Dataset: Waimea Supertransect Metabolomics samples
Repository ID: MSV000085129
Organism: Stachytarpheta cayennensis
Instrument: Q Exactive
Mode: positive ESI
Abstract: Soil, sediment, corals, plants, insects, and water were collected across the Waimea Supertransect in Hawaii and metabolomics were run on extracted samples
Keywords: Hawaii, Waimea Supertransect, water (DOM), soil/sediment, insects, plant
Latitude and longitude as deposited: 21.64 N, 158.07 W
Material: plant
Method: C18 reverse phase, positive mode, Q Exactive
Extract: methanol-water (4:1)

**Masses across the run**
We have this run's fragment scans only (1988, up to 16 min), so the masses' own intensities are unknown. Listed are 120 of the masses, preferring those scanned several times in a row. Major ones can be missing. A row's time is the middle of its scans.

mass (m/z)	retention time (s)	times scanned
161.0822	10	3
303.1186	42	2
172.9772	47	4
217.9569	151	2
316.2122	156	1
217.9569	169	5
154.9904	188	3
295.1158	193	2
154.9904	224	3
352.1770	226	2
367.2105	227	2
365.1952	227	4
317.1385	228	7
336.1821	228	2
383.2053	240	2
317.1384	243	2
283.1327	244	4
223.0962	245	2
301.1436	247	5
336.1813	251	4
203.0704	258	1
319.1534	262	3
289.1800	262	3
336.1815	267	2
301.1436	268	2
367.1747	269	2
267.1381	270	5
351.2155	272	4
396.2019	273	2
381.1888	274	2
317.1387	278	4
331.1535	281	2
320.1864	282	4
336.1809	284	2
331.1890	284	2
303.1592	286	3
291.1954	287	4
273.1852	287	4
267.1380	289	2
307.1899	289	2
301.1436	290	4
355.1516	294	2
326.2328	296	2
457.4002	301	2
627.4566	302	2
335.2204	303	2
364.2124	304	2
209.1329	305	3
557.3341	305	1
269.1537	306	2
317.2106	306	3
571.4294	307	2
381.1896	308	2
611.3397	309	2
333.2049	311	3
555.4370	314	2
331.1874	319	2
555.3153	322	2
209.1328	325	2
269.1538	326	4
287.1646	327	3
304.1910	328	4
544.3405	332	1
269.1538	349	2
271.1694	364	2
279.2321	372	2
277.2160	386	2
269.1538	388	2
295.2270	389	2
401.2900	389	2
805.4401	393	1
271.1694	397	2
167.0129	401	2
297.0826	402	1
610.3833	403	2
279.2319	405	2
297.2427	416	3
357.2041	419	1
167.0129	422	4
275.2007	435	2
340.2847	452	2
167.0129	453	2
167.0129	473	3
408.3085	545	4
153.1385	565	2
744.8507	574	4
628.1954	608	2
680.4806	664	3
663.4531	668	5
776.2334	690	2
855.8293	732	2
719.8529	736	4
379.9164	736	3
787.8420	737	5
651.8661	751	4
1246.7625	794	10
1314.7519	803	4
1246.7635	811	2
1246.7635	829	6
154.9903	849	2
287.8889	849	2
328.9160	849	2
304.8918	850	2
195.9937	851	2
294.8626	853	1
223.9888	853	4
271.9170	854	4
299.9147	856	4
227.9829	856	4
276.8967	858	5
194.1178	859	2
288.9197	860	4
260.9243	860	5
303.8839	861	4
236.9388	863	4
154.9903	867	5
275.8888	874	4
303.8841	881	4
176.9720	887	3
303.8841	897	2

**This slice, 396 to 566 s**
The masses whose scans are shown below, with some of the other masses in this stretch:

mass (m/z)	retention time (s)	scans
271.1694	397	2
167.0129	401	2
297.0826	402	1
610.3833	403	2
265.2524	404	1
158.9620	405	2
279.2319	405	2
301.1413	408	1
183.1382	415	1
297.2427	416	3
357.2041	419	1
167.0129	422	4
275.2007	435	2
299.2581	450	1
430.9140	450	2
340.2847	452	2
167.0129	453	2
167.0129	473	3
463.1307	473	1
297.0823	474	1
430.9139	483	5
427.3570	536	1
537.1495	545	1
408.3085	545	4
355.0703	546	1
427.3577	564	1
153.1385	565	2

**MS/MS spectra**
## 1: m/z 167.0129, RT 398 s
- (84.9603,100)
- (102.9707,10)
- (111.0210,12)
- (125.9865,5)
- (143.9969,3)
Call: Reads as inorganic or metal-containing ion. Confidence 0.80.

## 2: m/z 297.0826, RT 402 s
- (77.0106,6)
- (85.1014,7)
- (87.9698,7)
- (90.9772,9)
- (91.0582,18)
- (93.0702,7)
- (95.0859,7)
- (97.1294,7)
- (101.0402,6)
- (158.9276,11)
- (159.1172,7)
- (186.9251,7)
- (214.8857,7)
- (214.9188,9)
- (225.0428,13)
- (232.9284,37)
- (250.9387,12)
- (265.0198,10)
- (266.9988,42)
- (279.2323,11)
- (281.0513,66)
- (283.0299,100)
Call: Reads as siloxane background ion. Confidence 0.95.

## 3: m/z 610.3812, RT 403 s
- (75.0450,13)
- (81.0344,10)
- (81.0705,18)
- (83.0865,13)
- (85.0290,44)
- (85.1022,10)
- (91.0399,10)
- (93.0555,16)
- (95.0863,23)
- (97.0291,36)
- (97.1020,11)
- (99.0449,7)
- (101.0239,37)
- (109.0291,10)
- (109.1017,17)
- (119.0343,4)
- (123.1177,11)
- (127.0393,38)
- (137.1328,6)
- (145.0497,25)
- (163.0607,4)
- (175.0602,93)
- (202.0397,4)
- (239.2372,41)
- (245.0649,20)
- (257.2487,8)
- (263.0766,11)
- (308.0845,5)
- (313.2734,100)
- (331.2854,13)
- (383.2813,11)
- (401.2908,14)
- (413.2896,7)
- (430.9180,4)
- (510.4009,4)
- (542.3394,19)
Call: Tentative composition C30H52N5O8+. The call may need more than this one scan. Confidence 0.61.
Peak formulas, by exact mass: 263.0766: C10H15O8+ | 257.2487: C16H33O2+ | 245.0649: C8H11N3O6+• | 239.2372: C16H31O+ | 175.0602: C7H11O5+ | 163.0607: C6H11O5+ | 145.0497: C6H9O4+ | 137.1328: C10H17+ | 127.0393: C6H7O3+ | 123.1177: C9H15+ | 119.0343: C4H7O4+ | 109.1017: C8H13+ | 109.0291: C6H5O2+ | 101.0239: C4H5O3+ | 99.0449: C5H7O2+ | 97.1020: C7H13+ | 97.0291: C5H5O2+ | 95.0863: C7H11+ | 93.0555: C3H9O3+ | 91.0399: C3H7O3+ | 85.1022: C6H13+ | 85.0290: C4H5O2+ | 83.0865: C6H11+ | 81.0705: C6H9+ | 81.0344: C5H5O+ | 75.0450: C3H7O2+

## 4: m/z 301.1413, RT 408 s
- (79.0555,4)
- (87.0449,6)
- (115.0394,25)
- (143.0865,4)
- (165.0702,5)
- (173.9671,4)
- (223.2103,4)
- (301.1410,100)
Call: Tentative composition C16H22NaO4+. Confidence 0.68.
Peak formulas, by exact mass: 301.1410: precursor | 165.0702: C13H9+ | 143.0865: C11H11+ | 115.0394: C5H7O3+ | 87.0449: C4H7O2+

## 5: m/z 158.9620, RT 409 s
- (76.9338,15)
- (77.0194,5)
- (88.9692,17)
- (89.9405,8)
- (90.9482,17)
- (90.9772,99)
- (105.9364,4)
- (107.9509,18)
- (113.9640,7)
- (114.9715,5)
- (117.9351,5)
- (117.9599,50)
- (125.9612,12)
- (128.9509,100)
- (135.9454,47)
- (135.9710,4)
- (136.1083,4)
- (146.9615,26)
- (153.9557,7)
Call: Reads as salt cluster ion. Confidence 0.80.

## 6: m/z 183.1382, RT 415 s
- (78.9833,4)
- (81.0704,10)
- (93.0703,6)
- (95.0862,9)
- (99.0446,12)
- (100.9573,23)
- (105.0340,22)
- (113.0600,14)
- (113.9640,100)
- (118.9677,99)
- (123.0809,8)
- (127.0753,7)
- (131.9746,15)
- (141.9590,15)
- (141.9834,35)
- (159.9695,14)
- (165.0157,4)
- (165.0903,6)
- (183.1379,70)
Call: Tentative composition C11H19O2+. This ion alone may not settle the call. Some main peaks are unassigned, so the spectrum may be mixed.

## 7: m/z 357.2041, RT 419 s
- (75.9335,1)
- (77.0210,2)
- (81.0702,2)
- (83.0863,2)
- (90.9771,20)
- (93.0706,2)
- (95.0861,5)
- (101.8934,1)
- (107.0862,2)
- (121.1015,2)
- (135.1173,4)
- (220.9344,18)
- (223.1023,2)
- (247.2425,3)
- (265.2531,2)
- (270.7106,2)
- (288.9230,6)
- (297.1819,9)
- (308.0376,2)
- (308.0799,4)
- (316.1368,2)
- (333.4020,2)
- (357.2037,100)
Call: Tentative composition C20H30NaO4+. This ion alone may not settle the call.

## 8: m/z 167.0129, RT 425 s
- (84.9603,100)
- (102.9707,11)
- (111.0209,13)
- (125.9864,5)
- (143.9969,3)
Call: Reads as inorganic or metal-containing ion. Confidence 0.80.

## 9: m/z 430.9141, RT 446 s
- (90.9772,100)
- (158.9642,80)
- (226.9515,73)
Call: Reads as salt cluster ion. Confidence 0.84.

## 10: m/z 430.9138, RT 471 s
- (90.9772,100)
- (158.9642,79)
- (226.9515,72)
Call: Reads as salt cluster ion. Confidence 0.84.

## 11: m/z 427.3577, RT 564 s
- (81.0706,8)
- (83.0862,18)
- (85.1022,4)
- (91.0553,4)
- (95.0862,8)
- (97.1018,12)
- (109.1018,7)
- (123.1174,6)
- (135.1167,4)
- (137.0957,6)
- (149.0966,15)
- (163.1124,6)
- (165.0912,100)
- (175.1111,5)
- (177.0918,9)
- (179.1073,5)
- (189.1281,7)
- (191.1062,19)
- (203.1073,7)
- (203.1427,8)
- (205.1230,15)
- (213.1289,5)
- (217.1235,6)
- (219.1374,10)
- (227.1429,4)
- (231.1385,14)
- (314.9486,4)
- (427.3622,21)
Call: [M+H]+ of C29H46O2; a weak lead is CC(C)=CCCC(C)=CCCC(C)CCCC1(C)CCc2c(C)c(O)c(C)c(C)c2O1 or something close to it. Confidence 0.51. Likely class: Prenol lipids.
Possible structures for C29H46O2 [M+H]+ (probability): 0.33 CC(C)=CCCC(C)=CCCC(C)CCCC1(C)CCc2c(C)c(O)c(C)c(C)c2O1 | 0.67 other
Peak formulas, by exact mass: 427.3622: precursor | 231.1385: C15H19O2+ | 227.1429: C16H19O+ | 217.1235: C14H17O2+ | 213.1289: C15H17O+ | 205.1230: C13H17O2+ | 203.1427: C14H19O+ | 203.1073: C13H15O2+ | 189.1281: C13H17O+ | 179.1073: C11H15O2+ | 177.0918: C11H13O2+ | 165.0912: C10H13O2+ | 163.1124: C11H15O+ | 149.0966: C10H13O+ | 137.0957: C9H13O+ | 135.1167: C10H15+ | 123.1174: C9H15+ | 109.1018: C8H13+ | 97.1018: C7H13+ | 95.0862: C7H11+ | 85.1022: C6H13+ | 83.0862: C6H11+ | 81.0706: C6H9+

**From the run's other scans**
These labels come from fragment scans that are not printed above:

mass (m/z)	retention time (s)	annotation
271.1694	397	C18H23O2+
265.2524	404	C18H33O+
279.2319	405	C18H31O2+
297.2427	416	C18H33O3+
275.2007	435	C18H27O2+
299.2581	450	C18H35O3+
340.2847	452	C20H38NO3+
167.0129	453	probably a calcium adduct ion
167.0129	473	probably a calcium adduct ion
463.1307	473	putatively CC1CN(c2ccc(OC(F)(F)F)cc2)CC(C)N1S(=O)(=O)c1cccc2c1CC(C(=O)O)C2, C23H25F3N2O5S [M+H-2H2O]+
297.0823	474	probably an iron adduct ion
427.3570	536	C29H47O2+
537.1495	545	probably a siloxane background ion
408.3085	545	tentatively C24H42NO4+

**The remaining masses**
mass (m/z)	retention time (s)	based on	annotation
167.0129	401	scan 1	probably an inorganic or metal-containing ion
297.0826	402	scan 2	probably a siloxane background ion
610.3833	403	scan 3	tentatively C30H52N5O8+
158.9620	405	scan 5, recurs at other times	probably a salt cluster ion (perhaps background, or a peak's tail)
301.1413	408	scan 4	tentatively C16H22NaO4+
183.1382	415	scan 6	tentatively C11H19O2+ (the spectrum may be mixed)
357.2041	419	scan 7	tentatively C20H30NaO4+
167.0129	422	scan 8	probably an inorganic or metal-containing ion
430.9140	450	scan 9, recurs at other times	probably a salt cluster ion (perhaps background, or a peak's tail)
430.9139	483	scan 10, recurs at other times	probably a salt cluster ion (perhaps background, or a peak's tail)
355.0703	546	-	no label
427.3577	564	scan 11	tentatively CC(C)=CCCC(C)=CCCC(C)CCCC1(C)CCc2c(C)c(O)c(C)c(C)c2O1 or an isomer, C29H46O2 [M+H]+
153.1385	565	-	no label